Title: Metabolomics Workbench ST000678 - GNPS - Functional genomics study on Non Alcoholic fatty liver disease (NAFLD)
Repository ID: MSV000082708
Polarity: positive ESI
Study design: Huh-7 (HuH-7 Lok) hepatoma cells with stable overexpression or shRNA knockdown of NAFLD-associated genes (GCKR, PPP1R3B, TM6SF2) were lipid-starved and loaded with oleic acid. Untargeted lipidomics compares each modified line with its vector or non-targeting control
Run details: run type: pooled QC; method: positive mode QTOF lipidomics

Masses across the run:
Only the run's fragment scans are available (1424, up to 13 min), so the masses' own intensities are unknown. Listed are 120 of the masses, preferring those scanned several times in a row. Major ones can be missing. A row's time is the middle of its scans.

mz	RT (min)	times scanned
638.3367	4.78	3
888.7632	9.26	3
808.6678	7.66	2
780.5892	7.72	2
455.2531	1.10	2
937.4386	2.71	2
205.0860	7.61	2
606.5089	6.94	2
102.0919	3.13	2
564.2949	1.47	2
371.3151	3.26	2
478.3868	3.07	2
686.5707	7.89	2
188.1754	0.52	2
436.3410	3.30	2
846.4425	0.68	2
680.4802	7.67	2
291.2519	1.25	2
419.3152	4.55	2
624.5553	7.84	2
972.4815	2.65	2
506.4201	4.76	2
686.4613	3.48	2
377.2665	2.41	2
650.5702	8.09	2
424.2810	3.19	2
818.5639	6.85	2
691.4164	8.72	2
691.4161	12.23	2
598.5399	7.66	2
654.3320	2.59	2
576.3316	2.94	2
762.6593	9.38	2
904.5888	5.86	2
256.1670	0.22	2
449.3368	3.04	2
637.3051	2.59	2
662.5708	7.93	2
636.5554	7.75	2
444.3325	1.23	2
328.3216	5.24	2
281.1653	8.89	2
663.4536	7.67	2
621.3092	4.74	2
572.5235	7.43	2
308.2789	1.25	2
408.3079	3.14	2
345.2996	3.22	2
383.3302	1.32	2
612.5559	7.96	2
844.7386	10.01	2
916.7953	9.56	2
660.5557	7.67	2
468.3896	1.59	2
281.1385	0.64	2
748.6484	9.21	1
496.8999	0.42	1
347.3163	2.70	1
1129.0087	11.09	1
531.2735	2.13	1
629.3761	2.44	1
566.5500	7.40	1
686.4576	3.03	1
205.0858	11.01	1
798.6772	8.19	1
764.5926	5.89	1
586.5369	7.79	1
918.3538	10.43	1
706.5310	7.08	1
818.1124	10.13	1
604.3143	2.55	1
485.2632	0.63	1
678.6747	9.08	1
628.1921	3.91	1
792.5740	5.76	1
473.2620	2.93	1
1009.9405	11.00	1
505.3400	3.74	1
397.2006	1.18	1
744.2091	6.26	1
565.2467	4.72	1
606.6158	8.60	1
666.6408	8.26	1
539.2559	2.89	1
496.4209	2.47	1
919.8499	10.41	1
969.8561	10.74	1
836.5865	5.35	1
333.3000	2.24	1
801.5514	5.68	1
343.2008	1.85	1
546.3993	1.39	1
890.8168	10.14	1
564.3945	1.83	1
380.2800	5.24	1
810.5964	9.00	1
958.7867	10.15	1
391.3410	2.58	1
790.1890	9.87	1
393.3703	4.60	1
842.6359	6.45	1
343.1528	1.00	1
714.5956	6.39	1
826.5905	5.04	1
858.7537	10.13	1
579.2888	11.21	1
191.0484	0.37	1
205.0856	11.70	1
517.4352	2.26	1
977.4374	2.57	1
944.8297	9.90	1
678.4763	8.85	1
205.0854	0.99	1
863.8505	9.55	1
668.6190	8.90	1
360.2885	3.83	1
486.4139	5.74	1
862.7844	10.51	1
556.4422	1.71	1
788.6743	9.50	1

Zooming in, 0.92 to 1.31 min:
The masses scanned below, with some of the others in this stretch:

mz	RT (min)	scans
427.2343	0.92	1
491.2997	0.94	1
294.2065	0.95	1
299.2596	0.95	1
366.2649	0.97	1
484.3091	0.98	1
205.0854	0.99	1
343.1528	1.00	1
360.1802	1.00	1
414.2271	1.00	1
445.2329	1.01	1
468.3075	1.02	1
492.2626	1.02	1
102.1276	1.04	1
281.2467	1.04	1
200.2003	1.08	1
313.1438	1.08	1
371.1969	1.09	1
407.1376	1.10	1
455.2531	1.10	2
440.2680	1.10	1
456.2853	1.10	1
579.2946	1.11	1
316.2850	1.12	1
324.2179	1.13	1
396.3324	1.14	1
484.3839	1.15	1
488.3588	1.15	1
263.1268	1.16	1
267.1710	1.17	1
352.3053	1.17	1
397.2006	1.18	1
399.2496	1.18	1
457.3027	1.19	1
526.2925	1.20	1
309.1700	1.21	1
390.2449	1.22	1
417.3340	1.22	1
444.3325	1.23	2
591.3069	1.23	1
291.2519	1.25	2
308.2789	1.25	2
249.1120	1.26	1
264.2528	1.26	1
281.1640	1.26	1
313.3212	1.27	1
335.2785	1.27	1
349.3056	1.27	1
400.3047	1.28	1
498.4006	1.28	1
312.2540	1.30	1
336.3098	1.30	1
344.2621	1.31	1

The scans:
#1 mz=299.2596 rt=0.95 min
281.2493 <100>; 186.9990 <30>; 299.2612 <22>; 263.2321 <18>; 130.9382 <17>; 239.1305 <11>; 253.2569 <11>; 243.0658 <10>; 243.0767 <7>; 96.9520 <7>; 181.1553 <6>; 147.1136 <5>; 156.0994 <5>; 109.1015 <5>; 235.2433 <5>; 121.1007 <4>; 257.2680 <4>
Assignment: Ion formula C18H35O3+; adduct and structure open. A better scan would help confirm this.

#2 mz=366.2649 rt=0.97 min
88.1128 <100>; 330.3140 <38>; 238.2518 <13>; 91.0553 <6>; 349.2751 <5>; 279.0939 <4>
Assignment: Tentative composition C21H36NO4+. A better scan would help confirm this.
Peak assignments: 238.2518 = C16H32N+ | 88.1128 = C5H14N+

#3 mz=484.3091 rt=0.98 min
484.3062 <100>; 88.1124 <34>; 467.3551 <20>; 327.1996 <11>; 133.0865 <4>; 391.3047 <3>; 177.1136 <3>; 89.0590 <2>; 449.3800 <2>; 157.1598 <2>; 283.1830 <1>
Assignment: Small ions: 133.0865 C6H13O3+, 89.0590 C4H9O2+, 88.1124 C5H14N+. No confident formula. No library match.

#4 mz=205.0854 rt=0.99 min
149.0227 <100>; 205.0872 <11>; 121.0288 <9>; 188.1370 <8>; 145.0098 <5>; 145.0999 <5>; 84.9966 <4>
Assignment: Tentatively Monobutyl phthalate, CCCCOC(=O)c1ccccc1C(=O)O (C12H14O4, [M+H-H2O]+). A better scan would help confirm this.
Ranked candidates for C12H14O4 [M+H-H2O]+: Monobutyl phthalate, CCCCOC(=O)c1ccccc1C(=O)O (53%) | none of these (47%)
Peak assignments: 205.0872 = precursor | 149.0227 = C8H5O3+ | 121.0288 = C7H5O2+

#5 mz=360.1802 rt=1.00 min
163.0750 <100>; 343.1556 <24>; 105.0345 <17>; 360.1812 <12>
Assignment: [M+NH4]+ of C20H22O5; a weak lead is Di(propylene glycol) dibenzoate, CC(COCC(C)OC(=O)c1ccccc1)OC(=O)c1ccccc1 or something close to it.
Ranked candidates for C20H22O5 [M+NH4]+: Di(propylene glycol) dibenzoate, CC(COCC(C)OC(=O)c1ccccc1)OC(=O)c1ccccc1 (40%) | 3-(3-benzoyloxypropoxy)propyl benzoate, O=C(OCCCOCCCOC(=O)c1ccccc1)c1ccccc1 (8%) | 2-(2-benzoyloxypropoxy)propyl benzoate, CC(COC(=O)c1ccccc1)OCC(C)OC(=O)c1ccccc1 (4%) | 2-(1-benzoyloxypropan-2-yloxy)propyl benzoate, CC(COC(=O)c1ccccc1)OC(C)COC(=O)c1ccccc1 (3%) | none of these (45%)
Peak assignments: 360.1812 = precursor | 163.0750 = C10H11O2+

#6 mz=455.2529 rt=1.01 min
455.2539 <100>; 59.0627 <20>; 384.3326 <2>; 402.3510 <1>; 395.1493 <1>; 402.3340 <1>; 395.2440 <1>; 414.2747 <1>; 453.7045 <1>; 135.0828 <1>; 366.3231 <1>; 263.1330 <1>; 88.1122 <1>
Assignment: Ion formula C26H35N2O5+; adduct and structure open. This ion alone may not settle the call.

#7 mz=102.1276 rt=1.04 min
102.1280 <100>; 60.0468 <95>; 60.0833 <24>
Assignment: Tentative composition C6H16N+.

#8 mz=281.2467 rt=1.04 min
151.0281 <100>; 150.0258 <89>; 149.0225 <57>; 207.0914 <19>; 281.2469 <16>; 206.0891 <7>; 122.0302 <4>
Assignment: Tentative composition C18H33O2+. This ion alone may not settle the call. Much of the strong signal is not assigned to this ion.

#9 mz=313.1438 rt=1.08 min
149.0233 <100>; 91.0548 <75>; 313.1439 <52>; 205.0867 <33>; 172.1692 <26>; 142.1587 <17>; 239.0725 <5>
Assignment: [M+H]+ of C19H20O4; probably Benzyl butyl phthalate, CCCCOC(=O)c1ccccc1C(=O)OCc1ccccc1 or a near isomer. Likely class: Benzene and substituted derivatives.
Ranked candidates for C19H20O4 [M+H]+: Benzyl butyl phthalate, CCCCOC(=O)c1ccccc1C(=O)OCc1ccccc1 (44%) | none of these (56%)
Peak assignments: 313.1439 = precursor | 205.0867 = C12H13O3+ | 149.0233 = C8H5O3+ | 91.0548 = C7H7+

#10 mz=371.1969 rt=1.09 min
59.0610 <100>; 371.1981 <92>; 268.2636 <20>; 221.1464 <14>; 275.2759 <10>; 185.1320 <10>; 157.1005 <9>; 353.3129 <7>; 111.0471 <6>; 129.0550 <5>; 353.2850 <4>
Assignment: Small ions: 157.1005 C12H13+, 59.0610 C2H7N2+. No confident formula. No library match.

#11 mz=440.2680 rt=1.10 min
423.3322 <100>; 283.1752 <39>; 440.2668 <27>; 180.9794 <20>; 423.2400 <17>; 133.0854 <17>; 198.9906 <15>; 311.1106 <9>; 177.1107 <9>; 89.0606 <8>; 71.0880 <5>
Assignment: Ion formula C20H42NO7S+; adduct and structure open.
Peak assignments: 440.2668 = precursor | 423.2400 = C20H39O7S+ | 283.1752 = C12H27O7+ | 198.9906 = C4H7O7S+ | 180.9794 = C4H5O6S+ | 133.0854 = C6H13O3+

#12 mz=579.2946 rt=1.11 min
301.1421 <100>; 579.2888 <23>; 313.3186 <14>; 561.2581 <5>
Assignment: Tentative composition C32H44NaO8+. A better scan would help confirm this.

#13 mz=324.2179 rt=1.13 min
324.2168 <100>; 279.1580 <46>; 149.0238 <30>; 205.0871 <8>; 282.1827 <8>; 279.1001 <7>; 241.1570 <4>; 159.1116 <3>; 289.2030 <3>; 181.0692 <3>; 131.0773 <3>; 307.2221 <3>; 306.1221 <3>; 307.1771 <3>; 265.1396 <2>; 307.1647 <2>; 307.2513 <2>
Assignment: Tentative composition C18H30NO4+. A better scan would help confirm this.
Peak assignments: 324.2168 = precursor | 282.1827 = C16H26O4+• | 279.1580 = C16H23O4+ | 149.0238 = C8H5O3+

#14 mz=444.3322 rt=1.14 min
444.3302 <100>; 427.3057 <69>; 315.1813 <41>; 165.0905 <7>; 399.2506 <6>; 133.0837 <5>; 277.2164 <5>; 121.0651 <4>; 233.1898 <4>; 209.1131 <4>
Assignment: [M+NH4]+ of C24H42O6, probably CC(C)(C)CC(C)(C)c1ccc(OCCOCCOCCOCCOCCO)cc1.
Ranked candidates for C24H42O6 [M+NH4]+: CC(C)(C)CC(C)(C)c1ccc(OCCOCCOCCOCCOCCO)cc1 (77%) | none of these (23%)
Peak assignments: 444.3302 = precursor | 427.3057 = C24H43O6+ | 315.1813 = C16H27O6+ (piece *c1ccc(OCCOCCOCCOCCOCCO)cc1) | 233.1898 = C16H25O+ (piece *CCOc1ccc(C(C)(C)CC(C)(C)C)cc1) | 165.0905 = C10H13O2+ | 121.0651 = C8H9O+

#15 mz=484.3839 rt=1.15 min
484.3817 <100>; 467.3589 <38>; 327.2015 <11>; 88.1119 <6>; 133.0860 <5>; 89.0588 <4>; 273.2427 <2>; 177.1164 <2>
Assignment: [M+NH4]+ of C24H50O8; a weak lead is CCCCCCCCCCOCCOCCOCCOCCOCCOCCOCCO or something close to it. Likely class: Organooxygen compounds.
Peak assignments: 484.3817 = precursor | 467.3589 = C24H51O8+ | 327.2015 = C14H31O8+ | 133.0860 = C6H13O3+ | 89.0588 = C4H9O2+

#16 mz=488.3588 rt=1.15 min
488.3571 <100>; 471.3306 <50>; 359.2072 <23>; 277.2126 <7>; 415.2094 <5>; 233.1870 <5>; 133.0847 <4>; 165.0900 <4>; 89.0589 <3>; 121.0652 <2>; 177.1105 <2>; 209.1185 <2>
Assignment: [M+NH4]+ of C26H46O7, probably CC(C)(C)CC(C)(C)c1ccc(OCCOCCOCCOCCOCCOCCO)cc1. Likely class: Benzene and substituted derivatives.
Ranked candidates for C26H46O7 [M+NH4]+: CC(C)(C)CC(C)(C)c1ccc(OCCOCCOCCOCCOCCOCCO)cc1 (78%) | none of these (22%)
Peak assignments: 488.3571 = precursor | 471.3306 = C26H47O7+ | 359.2072 = C18H31O7+ (piece *c1ccc(OCCOCCOCCOCCOCCOCCO)cc1) | 165.0900 = C10H13O2+ | 121.0652 = C8H9O+

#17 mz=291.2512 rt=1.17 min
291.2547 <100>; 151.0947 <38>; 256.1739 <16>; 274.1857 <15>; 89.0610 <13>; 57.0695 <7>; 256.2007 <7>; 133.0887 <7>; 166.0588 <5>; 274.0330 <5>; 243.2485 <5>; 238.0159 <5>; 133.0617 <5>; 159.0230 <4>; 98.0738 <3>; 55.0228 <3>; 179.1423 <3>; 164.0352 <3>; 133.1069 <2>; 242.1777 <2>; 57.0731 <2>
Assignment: Precursor loses CH4S to 243.2485. Small ions: 57.0695 C4H9+. No confident formula. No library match.

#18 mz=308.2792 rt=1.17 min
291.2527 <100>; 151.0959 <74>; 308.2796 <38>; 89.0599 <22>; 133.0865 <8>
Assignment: Tentative composition C16H38NO4+.
Ranked candidates for C16H34O4 [M+NH4]+: 2-[2-(2-decoxyethoxy)ethoxy]ethanol, CCCCCCCCCCOCCOCCOCCO (20%) | 2-[2-[2-(3-methylnonoxy)ethoxy]ethoxy]ethanol, CCCCCCC(C)CCOCCOCCOCCO (4%) | 2-[2-[2-(8-methylnonoxy)ethoxy]ethoxy]ethanol, CC(C)CCCCCCCOCCOCCOCCO (4%) | 2-[2-[2-(2-methylnonoxy)ethoxy]ethoxy]ethanol, CCCCCCCC(C)COCCOCCOCCO (3%) | none of these (69%)
Peak assignments: 308.2796 = precursor | 291.2527 = C16H35O4+ | 151.0959 = C6H15O4+

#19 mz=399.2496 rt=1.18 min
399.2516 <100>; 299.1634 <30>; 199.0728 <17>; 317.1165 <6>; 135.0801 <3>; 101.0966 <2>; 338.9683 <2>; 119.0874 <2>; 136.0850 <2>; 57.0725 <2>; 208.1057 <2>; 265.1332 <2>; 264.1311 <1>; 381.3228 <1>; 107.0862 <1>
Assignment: Tentatively Tri(butoxyethyl)phosphate, CCCCOCCOP(=O)(OCCOCCCC)OCCOCCCC (C18H39O7P, [M+H]+).

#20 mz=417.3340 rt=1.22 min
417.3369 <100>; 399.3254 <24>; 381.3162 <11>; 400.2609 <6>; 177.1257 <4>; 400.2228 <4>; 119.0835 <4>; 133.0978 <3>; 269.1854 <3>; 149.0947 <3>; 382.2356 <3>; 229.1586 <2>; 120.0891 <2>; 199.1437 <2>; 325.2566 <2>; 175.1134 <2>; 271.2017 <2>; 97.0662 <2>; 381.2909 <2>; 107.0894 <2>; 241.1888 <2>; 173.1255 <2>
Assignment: Ion formula C27H45O3+; adduct and structure open. A better scan would help confirm this.
Ranked candidates for C27H44O3 [M+H]+: Calcitriol, C=C1C(=CC=C2CCCC3(C)C2CCC3C(C)CCCC(C)(C)O)CC(O)CC1O (28%) | Secalciferol, C=C1CCC(O)CC1=CC=C1CCCC2(C)C1CCC2C(C)CCC(O)C(C)(C)O (15%) | Tacalcitol, C=C1C(=CC=C2CCCC3(C)C2CCC3C(C)CCC(O)C(C)C)CC(O)CC1O (7%) | 20S,24S-dihydroxycholecalciferol, C=C1CCC(O)CC1=CC=C1CCCC2(C)C1CCC2C(C)(O)CCC(O)C(C)C (4%) | none of these (46%)
Peak assignments: 417.3369 = precursor | 399.3254 = C27H43O2+ | 381.3162 = C27H41O+ | 229.1586 = C16H21O+

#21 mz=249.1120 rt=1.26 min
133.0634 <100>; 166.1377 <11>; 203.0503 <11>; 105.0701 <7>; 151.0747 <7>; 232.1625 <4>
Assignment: Tentative composition C14H17O4+. This spectrum alone may not be enough to confirm it.

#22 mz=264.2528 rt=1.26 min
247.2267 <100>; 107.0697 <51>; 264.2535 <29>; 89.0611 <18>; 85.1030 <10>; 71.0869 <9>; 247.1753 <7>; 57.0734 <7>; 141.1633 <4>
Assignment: Tentative composition C14H34NO3+. This ion alone may not settle the call.
Peak assignments: 264.2535 = precursor | 247.2267 = C14H31O3+ | 141.1633 = C10H21+ | 107.0697 = C4H11O3+

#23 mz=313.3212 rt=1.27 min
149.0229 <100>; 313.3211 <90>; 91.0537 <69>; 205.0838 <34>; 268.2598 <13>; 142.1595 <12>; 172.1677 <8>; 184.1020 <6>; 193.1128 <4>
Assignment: Ion formula C19H41N2O+; adduct and structure open. A better scan would help confirm this.

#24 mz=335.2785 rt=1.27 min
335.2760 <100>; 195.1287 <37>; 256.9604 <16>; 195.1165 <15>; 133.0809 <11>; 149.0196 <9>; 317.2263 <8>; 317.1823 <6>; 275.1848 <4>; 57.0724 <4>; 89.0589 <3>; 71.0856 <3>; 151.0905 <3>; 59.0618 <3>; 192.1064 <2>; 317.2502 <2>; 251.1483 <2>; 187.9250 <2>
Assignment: Tentative composition C18H39O5+. A better scan would help confirm this.

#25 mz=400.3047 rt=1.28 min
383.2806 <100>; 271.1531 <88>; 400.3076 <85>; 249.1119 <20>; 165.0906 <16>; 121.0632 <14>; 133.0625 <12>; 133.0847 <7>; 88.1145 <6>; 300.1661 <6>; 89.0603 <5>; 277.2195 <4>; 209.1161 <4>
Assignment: Tentatively Triton X-45(n=4), CC(C)(C)CC(C)(C)c1ccc(OCCOCCOCCOCCO)cc1 (C22H38O5, [M+NH4]+). A better scan would help confirm this.
Ranked candidates for C22H38O5 [M+NH4]+: Triton X-45(n=4), CC(C)(C)CC(C)(C)c1ccc(OCCOCCOCCOCCO)cc1 (51%) | CCCCCC(C)(C)c1ccc(OCCOCCOCCOCCO)cc1 (3%) | none of these (46%)
Peak assignments: 400.3076 = precursor | 383.2806 = C22H39O5+ | 271.1531 = C14H23O5+ | 209.1161 = C12H17O3+ | 165.0906 = C10H13O2+

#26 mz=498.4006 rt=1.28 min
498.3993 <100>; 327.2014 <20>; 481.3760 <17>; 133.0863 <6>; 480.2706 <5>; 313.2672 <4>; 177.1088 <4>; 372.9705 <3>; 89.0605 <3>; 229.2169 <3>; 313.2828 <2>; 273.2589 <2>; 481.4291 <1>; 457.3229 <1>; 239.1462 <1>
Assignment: Tentative composition C25H56NO8+. A better scan would help confirm this.

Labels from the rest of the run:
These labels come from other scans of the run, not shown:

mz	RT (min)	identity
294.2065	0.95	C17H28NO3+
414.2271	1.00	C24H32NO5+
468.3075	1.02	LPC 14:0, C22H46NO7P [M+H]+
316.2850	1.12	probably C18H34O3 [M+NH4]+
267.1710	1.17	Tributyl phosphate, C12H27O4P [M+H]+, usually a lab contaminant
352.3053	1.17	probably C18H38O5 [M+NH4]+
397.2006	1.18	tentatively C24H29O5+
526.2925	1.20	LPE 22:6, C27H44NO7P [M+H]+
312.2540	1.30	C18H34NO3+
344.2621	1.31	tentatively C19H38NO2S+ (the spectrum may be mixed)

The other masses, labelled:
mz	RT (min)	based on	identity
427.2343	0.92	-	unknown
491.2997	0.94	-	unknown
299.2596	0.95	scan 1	probably C18H35O3+
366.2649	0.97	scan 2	tentatively C21H36NO4+
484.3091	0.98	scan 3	unknown
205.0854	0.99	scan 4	tentatively Monobutyl phthalate, C12H14O4 [M+H-H2O]+, usually a lab contaminant
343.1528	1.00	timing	probably [M+H]+ of the molecule that gives 360.1802 (tentatively Di(propylene glycol) dibenzoate or an isomer), usually a lab contaminant
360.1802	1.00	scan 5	tentatively Di(propylene glycol) dibenzoate or an isomer, C20H22O5 [M+NH4]+, usually a lab contaminant
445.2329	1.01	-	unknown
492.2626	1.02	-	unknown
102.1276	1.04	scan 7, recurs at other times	tentatively C6H16N+ (perhaps background, or a peak's tail)
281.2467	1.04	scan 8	tentatively C18H33O2+ (the spectrum may be mixed)
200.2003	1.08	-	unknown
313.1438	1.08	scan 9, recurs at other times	likely Benzyl butyl phthalate or an isomer, C19H20O4 [M+H]+, usually a lab contaminant (perhaps background, or a peak's tail)
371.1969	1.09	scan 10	unknown
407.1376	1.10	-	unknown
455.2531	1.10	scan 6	probably C26H35N2O5+
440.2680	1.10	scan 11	C20H42NO7S+
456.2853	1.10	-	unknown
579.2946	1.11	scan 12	tentatively C32H44NaO8+
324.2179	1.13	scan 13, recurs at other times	tentatively C18H30NO4+ (perhaps background, or a peak's tail)
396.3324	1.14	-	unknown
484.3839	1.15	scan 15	tentatively CCCCCCCCCCOCCOCCOCCOCCOCCOCCOCCO or an isomer, C24H50O8 [M+NH4]+, usually a lab contaminant
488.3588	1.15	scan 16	likely CC(C)(C)CC(C)(C)c1ccc(OCCOCCOCCOCCOCCOCCO)cc1, C26H46O7 [M+NH4]+, usually a lab contaminant
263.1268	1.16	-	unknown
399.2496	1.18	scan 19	tentatively Tri(butoxyethyl)phosphate, C18H39O7P [M+H]+, usually a lab contaminant
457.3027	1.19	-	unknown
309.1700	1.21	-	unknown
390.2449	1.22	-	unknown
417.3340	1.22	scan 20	probably C27H45O3+
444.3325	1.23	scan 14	likely CC(C)(C)CC(C)(C)c1ccc(OCCOCCOCCOCCOCCO)cc1, C24H42O6 [M+NH4]+, usually a lab contaminant
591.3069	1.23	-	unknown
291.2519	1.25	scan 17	unknown
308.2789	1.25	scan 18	tentatively C16H38NO4+
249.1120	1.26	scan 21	tentatively C14H17O4+
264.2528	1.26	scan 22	tentatively C14H34NO3+
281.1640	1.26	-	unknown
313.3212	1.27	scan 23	probably C19H41N2O+
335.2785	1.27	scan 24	tentatively C18H39O5+
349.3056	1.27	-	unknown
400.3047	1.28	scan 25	tentatively Triton X-45(n=4), C22H38O5 [M+NH4]+, usually a lab contaminant
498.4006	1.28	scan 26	tentatively C25H56NO8+
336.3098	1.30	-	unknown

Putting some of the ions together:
- At 1.00 min, 2 masses probably come from one molecule, tentatively Di(propylene glycol) dibenzoate or an isomer (C20H22O5), usually a lab contaminant: 360.1802 [M+NH4]+ and 343.1528 [M+H]+.